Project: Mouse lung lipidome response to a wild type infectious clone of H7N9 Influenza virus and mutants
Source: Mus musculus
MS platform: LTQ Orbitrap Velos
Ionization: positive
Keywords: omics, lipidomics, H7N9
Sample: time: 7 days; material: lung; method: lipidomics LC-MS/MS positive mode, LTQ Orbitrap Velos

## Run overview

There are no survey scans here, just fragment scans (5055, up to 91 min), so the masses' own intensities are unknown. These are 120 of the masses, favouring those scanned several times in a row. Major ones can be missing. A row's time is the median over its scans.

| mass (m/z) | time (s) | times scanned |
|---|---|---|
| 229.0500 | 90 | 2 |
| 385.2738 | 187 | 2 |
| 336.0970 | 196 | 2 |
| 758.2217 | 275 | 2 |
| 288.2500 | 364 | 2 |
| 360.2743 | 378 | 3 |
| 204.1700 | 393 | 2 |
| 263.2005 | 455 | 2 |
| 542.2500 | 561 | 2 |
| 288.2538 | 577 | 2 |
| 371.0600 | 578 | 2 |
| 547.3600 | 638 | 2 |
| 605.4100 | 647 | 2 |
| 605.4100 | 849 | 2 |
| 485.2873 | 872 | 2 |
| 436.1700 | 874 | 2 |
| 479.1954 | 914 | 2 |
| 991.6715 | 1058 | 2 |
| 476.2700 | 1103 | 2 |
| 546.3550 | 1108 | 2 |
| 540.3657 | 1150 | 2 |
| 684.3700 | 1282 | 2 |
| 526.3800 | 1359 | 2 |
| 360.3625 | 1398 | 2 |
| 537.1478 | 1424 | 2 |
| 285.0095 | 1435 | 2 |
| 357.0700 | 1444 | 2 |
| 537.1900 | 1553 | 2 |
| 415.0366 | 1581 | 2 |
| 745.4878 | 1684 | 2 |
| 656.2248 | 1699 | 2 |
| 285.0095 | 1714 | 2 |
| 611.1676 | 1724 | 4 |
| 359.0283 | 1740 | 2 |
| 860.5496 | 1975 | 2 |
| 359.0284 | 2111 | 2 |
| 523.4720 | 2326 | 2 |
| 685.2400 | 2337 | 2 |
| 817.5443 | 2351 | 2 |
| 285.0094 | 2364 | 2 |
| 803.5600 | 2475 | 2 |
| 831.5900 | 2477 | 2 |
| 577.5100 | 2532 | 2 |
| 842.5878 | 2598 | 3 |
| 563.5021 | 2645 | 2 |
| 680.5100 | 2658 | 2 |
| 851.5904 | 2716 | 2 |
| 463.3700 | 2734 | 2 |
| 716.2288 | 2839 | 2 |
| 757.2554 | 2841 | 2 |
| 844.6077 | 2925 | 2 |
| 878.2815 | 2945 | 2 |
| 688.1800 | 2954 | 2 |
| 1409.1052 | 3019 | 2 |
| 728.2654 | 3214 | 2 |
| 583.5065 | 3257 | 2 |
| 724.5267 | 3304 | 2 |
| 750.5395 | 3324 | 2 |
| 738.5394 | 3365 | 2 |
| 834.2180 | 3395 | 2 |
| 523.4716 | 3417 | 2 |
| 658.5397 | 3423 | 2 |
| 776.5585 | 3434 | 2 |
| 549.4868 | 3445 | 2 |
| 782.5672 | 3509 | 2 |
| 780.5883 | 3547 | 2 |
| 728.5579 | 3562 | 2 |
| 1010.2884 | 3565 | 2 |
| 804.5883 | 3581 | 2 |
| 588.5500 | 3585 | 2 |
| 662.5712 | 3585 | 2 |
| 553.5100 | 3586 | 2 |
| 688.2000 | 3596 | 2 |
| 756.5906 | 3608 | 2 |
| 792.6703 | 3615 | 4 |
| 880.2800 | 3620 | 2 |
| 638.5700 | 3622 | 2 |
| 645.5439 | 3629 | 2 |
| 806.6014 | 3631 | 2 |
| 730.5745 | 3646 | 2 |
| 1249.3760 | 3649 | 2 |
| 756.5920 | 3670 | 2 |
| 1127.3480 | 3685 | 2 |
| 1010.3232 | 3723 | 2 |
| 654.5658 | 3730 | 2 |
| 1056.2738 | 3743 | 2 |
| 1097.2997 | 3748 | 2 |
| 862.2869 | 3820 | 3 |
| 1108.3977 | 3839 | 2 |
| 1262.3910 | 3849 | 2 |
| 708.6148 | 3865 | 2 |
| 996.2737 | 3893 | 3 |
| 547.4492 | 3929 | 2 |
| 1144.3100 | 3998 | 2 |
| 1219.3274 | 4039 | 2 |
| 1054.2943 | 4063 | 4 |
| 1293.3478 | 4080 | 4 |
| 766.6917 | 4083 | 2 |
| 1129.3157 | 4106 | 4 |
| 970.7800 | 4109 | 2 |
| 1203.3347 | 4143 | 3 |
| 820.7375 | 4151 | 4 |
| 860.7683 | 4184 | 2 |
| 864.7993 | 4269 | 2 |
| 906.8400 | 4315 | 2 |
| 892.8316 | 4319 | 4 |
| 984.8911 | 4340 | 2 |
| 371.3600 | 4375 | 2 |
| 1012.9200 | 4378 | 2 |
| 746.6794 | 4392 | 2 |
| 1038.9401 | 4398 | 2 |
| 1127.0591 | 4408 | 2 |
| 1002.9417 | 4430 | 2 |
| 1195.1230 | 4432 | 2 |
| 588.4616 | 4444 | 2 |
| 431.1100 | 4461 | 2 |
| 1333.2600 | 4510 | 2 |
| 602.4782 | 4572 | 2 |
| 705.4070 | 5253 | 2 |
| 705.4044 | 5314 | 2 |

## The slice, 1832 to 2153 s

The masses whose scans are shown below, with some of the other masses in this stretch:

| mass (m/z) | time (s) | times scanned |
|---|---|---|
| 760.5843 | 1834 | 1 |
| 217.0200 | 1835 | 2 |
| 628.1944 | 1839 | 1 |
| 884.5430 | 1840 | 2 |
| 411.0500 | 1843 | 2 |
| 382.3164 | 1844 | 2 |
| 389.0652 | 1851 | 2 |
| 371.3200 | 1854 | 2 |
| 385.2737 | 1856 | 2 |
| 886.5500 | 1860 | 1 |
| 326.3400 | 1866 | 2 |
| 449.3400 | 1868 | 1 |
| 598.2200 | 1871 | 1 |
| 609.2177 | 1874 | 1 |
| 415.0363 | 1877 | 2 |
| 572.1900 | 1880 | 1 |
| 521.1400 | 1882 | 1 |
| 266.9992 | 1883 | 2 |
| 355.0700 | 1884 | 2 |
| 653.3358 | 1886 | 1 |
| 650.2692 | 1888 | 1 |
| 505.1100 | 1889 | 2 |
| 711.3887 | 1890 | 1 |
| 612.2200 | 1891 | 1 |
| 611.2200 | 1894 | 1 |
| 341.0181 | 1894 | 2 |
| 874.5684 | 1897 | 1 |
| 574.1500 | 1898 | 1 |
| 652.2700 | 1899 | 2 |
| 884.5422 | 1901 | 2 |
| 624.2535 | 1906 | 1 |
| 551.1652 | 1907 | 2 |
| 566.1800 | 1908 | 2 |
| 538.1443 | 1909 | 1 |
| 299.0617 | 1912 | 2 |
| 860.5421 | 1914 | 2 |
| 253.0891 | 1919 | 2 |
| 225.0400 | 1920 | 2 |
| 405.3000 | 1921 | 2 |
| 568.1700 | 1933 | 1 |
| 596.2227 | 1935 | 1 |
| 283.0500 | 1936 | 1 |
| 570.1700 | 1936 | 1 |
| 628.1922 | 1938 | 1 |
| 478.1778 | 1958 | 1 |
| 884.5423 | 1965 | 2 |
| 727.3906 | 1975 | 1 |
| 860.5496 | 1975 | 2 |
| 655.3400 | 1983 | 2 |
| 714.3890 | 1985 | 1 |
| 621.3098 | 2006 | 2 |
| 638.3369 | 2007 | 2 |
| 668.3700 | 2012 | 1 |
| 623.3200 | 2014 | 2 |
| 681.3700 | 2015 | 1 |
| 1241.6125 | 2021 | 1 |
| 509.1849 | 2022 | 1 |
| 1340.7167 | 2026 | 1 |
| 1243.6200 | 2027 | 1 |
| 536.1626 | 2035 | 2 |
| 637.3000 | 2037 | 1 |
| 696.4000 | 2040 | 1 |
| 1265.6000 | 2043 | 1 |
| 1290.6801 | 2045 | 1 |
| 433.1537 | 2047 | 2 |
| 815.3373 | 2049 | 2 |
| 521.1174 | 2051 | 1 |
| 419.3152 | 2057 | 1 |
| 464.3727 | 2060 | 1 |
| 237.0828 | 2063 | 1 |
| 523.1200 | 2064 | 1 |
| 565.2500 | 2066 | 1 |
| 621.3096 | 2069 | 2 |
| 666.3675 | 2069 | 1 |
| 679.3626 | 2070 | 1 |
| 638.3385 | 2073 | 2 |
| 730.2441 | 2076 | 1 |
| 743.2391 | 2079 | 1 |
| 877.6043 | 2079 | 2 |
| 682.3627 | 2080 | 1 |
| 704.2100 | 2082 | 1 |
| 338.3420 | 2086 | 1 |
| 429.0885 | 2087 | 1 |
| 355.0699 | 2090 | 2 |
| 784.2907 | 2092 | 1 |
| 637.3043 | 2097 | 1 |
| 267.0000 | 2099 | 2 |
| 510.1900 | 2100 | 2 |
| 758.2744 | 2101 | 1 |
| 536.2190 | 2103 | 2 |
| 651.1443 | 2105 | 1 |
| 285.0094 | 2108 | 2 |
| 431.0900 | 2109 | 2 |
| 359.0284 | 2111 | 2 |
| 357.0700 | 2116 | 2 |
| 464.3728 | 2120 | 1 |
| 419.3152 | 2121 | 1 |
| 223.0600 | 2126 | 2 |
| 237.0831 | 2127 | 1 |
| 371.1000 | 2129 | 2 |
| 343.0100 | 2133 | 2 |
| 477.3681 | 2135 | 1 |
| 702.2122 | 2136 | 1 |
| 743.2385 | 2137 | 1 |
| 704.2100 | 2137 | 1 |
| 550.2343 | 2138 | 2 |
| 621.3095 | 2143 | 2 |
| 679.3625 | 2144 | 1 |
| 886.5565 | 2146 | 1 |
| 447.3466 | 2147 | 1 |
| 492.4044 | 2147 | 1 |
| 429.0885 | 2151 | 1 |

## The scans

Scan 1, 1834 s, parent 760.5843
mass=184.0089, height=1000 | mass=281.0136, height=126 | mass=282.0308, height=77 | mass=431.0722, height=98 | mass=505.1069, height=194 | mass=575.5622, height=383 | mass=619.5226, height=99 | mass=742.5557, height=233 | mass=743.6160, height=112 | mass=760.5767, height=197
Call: Tentative composition C42H83NO8P+.

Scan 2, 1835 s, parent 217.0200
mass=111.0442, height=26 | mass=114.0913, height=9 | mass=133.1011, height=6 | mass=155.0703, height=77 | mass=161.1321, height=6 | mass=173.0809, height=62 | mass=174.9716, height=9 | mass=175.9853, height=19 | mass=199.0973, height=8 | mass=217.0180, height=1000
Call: No annotation.

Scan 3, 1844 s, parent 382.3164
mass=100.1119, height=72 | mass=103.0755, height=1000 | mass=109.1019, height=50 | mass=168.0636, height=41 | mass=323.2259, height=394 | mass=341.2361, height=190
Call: Low-mass fragments fit 103.0755 C5H11O2+, 100.1119 C6H14N+.

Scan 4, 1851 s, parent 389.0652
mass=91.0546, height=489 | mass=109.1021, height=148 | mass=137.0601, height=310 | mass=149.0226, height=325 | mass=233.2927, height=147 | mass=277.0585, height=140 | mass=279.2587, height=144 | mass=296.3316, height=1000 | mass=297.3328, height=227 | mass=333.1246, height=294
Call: Low-mass fragments fit 91.0546 C7H7+. Possible markers: 91.0546 (benzyl or tropylium).

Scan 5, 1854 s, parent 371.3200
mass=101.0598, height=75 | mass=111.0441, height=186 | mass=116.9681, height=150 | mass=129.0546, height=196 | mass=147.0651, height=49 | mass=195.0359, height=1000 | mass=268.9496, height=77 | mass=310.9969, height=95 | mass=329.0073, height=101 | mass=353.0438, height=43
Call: Low-mass fragments fit 129.0546 C6H9O3+, 111.0441 C6H7O2+, 101.0598 C5H9O2+.

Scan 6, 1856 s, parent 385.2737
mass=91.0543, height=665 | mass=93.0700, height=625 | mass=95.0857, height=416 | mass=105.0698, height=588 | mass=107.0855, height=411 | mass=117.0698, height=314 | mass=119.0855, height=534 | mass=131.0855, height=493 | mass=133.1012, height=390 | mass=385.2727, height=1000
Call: Low-mass fragments fit 133.1012 C10H13+, 131.0855 C10H11+, 119.0855 C9H11+, 117.0698 C9H9+, 107.0855 C8H11+, 105.0698 C8H9+, 95.0857 C7H11+, 93.0700 C7H9+, 91.0543 C7H7+. Possible markers: 91.0543 (benzyl or tropylium).

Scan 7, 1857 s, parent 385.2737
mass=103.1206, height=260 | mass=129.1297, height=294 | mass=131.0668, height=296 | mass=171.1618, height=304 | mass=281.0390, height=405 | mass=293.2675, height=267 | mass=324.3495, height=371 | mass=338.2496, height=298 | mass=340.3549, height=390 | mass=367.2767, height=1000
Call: The ion is C25H37O3+. This scan alone may not settle the call. Some main peaks are unassigned, so the spectrum may be mixed.

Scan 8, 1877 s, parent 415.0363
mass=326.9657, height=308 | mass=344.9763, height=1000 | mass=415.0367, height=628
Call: Likely inorganic or metal-containing ion. (p = 0.80)

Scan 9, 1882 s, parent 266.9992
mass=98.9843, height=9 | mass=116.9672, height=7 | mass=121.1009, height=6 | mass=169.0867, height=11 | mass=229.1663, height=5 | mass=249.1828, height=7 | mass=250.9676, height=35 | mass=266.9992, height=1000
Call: Likely inorganic or metal-containing ion. This scan alone may not settle the call. (p = 0.78)

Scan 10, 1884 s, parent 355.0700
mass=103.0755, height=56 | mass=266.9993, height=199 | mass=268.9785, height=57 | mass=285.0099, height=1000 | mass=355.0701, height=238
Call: Likely siloxane background ion. (p = 0.95)

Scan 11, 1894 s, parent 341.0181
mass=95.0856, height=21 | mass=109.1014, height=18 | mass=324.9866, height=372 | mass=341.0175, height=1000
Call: Formula candidates: C10H15O9P2+, score 0.52. The first would be C10H14O9P2 as [M+H]+. Assuming C10H15O9P2+: fragments: 324.9866 C9H11O9P2+, 109.1014 C8H13+, 95.0856 C7H11+.

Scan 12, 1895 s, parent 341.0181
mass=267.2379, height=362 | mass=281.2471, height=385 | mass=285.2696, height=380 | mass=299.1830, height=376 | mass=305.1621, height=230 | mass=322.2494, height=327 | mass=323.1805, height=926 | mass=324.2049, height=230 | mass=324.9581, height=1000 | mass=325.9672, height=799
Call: Not annotated.

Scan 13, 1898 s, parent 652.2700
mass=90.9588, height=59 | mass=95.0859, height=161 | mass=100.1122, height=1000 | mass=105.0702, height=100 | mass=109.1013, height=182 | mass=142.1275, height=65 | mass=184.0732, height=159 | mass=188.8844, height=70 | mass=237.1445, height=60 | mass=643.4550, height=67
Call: Low-mass fragments fit 109.1013 C8H13+, 105.0702 C8H9+, 100.1122 C6H14N+, 95.0859 C7H11+.

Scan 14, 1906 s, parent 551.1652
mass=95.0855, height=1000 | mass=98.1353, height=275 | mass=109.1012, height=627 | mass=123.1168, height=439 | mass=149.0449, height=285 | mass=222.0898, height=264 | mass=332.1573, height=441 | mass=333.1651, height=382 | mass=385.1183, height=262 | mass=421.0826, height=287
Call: Formula candidates: C28H27N2O10+, score 0.11. Low-mass fragments fit 123.1168 C9H15+, 109.1012 C8H13+, 95.0855 C7H11+.

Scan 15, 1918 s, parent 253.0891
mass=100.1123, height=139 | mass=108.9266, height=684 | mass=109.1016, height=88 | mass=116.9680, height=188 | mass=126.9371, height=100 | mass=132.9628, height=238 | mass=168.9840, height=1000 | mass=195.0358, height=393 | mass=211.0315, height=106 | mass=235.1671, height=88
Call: Low-mass fragments fit 109.1016 C8H13+.

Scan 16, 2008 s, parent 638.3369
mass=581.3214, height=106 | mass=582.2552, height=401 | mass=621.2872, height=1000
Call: Tentative composition C33H54NO7P2+. This ion alone may not settle the call. Some main peaks are unassigned, so the spectrum may be mixed.

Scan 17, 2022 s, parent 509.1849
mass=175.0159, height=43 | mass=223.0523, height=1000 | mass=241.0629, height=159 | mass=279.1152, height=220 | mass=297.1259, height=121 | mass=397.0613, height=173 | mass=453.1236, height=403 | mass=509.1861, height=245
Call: Likely metal adduct ion. (p = 0.66)

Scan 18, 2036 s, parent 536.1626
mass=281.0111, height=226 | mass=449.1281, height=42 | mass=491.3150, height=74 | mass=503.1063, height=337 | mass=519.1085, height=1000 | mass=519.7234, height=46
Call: Likely siloxane background ion. This scan alone may not settle the call. (p = 0.93)

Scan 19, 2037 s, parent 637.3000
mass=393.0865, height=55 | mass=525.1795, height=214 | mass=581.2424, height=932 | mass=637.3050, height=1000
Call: Formula candidates: C33H49O10S+, score 0.08.

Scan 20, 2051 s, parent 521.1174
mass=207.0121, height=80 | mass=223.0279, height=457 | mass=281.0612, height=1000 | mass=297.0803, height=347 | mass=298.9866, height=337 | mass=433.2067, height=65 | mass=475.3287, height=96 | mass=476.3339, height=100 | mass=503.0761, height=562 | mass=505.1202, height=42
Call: Likely siloxane background ion. This scan alone may not settle the call. (p = 0.93)

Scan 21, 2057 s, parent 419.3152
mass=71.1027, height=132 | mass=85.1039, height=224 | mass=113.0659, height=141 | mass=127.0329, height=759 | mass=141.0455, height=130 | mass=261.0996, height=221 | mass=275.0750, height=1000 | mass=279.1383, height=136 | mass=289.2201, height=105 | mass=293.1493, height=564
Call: The ion is C26H43O4+. This scan alone may not settle the call. Some main peaks are unassigned, so the spectrum may be mixed.

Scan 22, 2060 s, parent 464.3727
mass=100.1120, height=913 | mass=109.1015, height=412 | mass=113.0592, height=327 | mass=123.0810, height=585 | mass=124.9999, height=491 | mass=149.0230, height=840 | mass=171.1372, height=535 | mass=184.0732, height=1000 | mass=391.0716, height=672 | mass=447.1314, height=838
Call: Low-mass fragments fit 123.0810 C8H11O+, 109.1015 C8H13+, 100.1120 C6H14N+.

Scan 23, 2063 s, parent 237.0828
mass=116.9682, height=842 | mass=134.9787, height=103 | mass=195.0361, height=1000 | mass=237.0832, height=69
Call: Likely inorganic or metal-containing ion. (p = 0.93)

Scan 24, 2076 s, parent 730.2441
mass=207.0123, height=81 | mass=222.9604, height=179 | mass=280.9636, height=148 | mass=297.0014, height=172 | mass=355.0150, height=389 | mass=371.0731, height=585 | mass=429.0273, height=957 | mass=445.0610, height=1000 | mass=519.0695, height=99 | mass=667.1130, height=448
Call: Formula candidates: C25H50NO19P2+, score 0.11.

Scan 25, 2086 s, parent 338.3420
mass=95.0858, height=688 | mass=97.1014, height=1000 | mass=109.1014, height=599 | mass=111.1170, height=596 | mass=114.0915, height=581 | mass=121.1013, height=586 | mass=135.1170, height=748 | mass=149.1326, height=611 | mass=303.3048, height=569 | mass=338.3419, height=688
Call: Likely formula C22H43NO ([M+H]+, ion C22H44NO+). (p = 0.96). Class: Fatty Acyls.
Peaks: 95.0858 C7H11+ | 97.1014 C7H13+ | 109.1014 C8H13+ | 111.1170 C8H15+ | 114.0915 C6H12NO+ | 121.1013 C9H13+ | 135.1170 C10H15+ | 149.1326 C11H17+ | 303.3048 C22H39+ (loss of H2O + NH3) | 338.3419 C22H44NO+ precursor

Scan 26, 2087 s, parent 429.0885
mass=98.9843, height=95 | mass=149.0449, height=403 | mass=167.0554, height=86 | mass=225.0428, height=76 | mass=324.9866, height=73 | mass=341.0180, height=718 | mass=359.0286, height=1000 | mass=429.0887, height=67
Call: Likely siloxane background ion. (p = 0.95)

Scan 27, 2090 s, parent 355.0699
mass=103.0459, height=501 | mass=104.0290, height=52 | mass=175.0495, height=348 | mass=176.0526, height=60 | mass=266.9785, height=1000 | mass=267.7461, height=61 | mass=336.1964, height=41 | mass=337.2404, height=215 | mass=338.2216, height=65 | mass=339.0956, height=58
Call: Likely siloxane background ion. This scan alone may not settle the call. (p = 0.93)

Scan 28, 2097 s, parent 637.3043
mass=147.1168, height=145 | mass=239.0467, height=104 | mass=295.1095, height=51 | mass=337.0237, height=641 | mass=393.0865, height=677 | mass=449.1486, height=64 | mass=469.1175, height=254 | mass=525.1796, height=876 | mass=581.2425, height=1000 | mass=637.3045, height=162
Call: Tentative composition C33H51O8P2+. (p = 0.58).
Candidates for C33H50O8P2 [M+H]+, with the chance of each: CC(C)(C)c1ccc(OP2(=O)OCC3(CO2)COP(=O)(Oc2ccc(C(C)(C)C)cc2C(C)(C)C)OC3)c(C(C)(C)C)c1, p=0.28 | none of these, p=0.72
Peaks: 147.1168 C11H15+ | 239.0467 C11H12O4P+ | 295.1095 C15H20O4P+ | 337.0237 C11H15O8P2+ | 393.0865 C15H23O8P2+ | 449.1486 C19H31O8P2+ (loss of C14H20) | 469.1175 C21H27O8P2+ (loss of C12H24) | 525.1796 C25H35O8P2+ (loss of C8H16) | 581.2425 C29H43O8P2+ (loss of C4H8) | 637.3045 C33H51O8P2+ precursor

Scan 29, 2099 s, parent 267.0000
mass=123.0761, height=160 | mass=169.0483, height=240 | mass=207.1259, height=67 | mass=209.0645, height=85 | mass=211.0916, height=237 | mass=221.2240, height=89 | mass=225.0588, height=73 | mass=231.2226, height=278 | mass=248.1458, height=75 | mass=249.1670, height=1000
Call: Likely inorganic or metal-containing ion. This scan alone may not settle the call. (p = 0.78)

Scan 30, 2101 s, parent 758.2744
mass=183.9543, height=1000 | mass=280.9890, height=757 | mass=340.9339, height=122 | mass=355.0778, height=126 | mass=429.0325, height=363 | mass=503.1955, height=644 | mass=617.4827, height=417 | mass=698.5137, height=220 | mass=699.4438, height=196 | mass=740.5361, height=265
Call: Likely siloxane background ion. This scan alone may not settle the call. (p = 0.93)

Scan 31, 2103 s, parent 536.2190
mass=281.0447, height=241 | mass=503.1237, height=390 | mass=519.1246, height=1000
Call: Likely siloxane background ion. This scan alone may not settle the call. (p = 0.93)

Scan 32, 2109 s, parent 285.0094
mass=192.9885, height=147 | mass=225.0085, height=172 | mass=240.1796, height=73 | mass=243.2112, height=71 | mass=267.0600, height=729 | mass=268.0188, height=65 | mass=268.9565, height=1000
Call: Likely inorganic or metal-containing ion. This scan alone may not settle the call. (p = 0.78)

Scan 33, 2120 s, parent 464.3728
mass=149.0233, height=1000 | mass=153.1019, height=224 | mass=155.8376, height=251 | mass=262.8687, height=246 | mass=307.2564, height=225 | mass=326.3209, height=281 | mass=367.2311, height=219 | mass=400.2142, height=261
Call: Tentative composition C28H50NO4+.

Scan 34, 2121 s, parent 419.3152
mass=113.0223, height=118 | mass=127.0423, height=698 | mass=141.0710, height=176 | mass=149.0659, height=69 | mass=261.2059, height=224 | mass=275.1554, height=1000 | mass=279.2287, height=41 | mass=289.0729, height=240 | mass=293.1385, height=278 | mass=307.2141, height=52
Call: The ion is C26H43O4+. This scan alone may not settle the call. Some main peaks are unassigned, so the spectrum may be mixed.

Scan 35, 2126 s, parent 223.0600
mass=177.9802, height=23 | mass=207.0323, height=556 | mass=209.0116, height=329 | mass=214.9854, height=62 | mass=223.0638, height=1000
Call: Likely siloxane background ion. (p = 0.95)

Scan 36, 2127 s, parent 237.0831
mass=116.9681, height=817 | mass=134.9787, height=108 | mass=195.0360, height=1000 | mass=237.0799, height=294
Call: Likely inorganic or metal-containing ion. (p = 0.93)

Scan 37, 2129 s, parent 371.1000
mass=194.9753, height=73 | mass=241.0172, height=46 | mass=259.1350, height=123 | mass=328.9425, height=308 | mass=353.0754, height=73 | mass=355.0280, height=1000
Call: Likely siloxane background ion. This scan alone may not settle the call. (p = 0.91)

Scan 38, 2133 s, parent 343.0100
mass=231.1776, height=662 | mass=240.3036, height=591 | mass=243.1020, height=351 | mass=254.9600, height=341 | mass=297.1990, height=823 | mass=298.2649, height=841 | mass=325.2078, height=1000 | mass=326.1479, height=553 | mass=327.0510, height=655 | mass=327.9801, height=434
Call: Likely inorganic or metal-containing ion. This scan alone may not settle the call. (p = 0.78)

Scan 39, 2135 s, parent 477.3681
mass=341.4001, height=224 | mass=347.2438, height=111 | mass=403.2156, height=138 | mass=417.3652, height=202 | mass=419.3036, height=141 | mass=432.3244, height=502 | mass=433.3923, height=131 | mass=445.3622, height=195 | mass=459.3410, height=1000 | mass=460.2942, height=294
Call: Tentative composition C28H49N2O4+. This scan alone may not settle the call. Some main peaks are unassigned, so the spectrum may be mixed.

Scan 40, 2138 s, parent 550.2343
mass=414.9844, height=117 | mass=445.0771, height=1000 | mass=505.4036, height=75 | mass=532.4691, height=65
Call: Likely siloxane background ion. This scan alone may not settle the call. (p = 0.91)

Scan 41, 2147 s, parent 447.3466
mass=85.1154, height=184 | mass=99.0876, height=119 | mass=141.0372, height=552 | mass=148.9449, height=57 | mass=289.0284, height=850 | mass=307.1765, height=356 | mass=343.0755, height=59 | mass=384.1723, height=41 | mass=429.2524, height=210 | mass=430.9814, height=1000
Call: Tentative composition C28H47O4+. This scan alone may not settle the call. Some main peaks are unassigned, so the spectrum may be mixed.

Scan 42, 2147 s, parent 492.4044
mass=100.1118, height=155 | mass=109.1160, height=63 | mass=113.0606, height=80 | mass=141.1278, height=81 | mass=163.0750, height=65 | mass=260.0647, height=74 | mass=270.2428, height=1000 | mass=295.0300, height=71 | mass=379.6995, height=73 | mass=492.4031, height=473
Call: Formula candidates: C30H54NO4+, score 0.56. The first would be C30H53NO4 as [M+H]+. Assuming C30H54NO4+: assigned product ions: 270.2428 C16H32NO2+, 163.0750 C10H11O2+, 141.1278 C9H17O+, 113.0606 C6H9O2+, 100.1118 C6H14N+.

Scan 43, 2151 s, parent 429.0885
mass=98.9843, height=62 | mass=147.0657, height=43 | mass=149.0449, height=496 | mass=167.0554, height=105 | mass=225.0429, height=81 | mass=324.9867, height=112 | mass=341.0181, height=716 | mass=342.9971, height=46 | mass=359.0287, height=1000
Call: Likely siloxane background ion. (p = 0.95)

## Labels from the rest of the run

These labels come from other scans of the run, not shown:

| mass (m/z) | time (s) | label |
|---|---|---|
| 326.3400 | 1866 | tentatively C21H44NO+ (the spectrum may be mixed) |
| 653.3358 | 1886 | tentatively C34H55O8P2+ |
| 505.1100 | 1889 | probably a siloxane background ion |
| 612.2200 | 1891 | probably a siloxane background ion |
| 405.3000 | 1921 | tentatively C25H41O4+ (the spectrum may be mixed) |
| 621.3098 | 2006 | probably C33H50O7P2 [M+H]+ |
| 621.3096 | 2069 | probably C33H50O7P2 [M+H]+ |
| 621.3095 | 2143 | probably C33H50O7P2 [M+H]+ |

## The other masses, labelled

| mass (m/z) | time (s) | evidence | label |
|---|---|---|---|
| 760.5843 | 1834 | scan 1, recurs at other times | tentatively C42H83NO8P+ (perhaps background, or a peak's tail) |
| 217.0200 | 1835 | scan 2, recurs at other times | unknown (perhaps background, or a peak's tail) |
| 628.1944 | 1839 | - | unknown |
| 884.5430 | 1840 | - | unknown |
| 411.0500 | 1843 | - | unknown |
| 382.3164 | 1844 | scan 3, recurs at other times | unknown (perhaps background, or a peak's tail) |
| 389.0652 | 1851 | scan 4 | unknown |
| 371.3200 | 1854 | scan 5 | unknown |
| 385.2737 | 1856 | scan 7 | probably C25H37O3+ (the spectrum may be mixed) |
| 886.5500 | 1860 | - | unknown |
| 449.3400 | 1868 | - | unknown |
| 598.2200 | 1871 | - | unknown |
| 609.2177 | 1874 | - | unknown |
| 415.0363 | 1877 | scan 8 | probably an inorganic or metal-containing ion |
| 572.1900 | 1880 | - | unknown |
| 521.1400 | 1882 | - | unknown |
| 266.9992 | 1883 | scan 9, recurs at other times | probably an inorganic or metal-containing ion (perhaps background, or a peak's tail) |
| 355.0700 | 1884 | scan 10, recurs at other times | probably a siloxane background ion (perhaps background, or a peak's tail) |
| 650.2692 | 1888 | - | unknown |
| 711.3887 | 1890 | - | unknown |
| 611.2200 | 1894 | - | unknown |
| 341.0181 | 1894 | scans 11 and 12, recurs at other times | unknown (perhaps background, or a peak's tail) |
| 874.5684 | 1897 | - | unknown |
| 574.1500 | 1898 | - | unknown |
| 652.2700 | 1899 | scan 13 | unknown |
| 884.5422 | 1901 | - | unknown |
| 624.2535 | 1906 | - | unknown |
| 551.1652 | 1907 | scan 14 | unknown |
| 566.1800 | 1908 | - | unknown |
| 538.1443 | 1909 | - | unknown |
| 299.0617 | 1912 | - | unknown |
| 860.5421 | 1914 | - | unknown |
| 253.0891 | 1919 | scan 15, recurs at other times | unknown (perhaps background, or a peak's tail) |
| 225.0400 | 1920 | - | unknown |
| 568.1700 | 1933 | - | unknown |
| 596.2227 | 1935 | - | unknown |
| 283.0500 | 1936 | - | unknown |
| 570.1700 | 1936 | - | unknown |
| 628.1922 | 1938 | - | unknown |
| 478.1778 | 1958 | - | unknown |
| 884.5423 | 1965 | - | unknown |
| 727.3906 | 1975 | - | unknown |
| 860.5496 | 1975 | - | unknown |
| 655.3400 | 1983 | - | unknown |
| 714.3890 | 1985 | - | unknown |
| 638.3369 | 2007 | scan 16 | tentatively C33H54NO7P2+ (the spectrum may be mixed) |
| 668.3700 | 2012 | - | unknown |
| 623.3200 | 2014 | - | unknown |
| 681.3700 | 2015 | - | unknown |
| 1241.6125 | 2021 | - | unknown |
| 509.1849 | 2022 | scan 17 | probably a metal adduct ion |
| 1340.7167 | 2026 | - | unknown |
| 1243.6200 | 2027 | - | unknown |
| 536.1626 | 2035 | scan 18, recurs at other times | probably a siloxane background ion (perhaps background, or a peak's tail) |
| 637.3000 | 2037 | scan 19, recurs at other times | unknown (perhaps background, or a peak's tail) |
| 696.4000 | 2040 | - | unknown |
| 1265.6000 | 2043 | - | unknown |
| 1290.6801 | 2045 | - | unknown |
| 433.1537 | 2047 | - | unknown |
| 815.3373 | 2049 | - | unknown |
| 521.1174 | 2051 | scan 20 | probably a siloxane background ion |
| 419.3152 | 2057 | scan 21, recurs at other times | probably C26H43O4+ (the spectrum may be mixed) (perhaps background, or a peak's tail) |
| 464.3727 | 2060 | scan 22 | unknown |
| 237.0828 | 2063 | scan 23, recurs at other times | probably an inorganic or metal-containing ion (perhaps background, or a peak's tail) |
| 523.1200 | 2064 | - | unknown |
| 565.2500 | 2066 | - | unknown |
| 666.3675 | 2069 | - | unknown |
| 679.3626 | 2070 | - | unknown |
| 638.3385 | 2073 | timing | probably [M+NH4]+ of the molecule that gives 621.3096 (C33H50O7P2) |
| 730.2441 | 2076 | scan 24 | unknown |
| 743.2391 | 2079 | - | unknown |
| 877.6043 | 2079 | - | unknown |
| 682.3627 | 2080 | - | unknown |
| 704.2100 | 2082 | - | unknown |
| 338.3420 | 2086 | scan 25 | probably C22H43NO [M+H]+ |
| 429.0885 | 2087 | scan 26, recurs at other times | probably a siloxane background ion (perhaps background, or a peak's tail) |
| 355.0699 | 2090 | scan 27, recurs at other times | probably a siloxane background ion (perhaps background, or a peak's tail) |
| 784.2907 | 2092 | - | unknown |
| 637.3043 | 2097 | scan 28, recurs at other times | tentatively C33H51O8P2+ (perhaps background, or a peak's tail) |
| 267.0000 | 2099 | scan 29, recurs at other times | probably an inorganic or metal-containing ion (perhaps background, or a peak's tail) |
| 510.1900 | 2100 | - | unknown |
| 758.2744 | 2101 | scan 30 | probably a siloxane background ion |
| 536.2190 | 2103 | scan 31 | probably a siloxane background ion |
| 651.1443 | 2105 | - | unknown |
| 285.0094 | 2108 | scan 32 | probably an inorganic or metal-containing ion |
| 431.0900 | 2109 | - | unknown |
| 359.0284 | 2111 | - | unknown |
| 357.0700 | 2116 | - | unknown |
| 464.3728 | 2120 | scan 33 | tentatively C28H50NO4+ |
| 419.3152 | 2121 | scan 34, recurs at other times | probably C26H43O4+ (the spectrum may be mixed) (perhaps background, or a peak's tail) |
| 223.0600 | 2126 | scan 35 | probably a siloxane background ion |
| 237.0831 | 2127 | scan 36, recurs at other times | probably an inorganic or metal-containing ion (perhaps background, or a peak's tail) |
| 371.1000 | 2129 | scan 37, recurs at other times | probably a siloxane background ion (perhaps background, or a peak's tail) |
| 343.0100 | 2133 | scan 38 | probably an inorganic or metal-containing ion |
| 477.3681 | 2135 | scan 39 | tentatively C28H49N2O4+ (the spectrum may be mixed) |
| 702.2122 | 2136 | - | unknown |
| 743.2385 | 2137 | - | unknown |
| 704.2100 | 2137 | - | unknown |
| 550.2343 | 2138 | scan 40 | probably a siloxane background ion |
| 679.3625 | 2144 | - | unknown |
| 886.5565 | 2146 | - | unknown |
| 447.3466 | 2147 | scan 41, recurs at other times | tentatively C28H47O4+ (the spectrum may be mixed) (perhaps background, or a peak's tail) |
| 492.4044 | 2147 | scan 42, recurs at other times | unknown (perhaps background, or a peak's tail) |
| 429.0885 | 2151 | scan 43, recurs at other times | probably a siloxane background ion (perhaps background, or a peak's tail) |

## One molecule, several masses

- At 2069 s, 2 masses probably come from one molecule, C33H50O7P2: 621.3096 [M+H]+ and 638.3385 [M+NH4]+.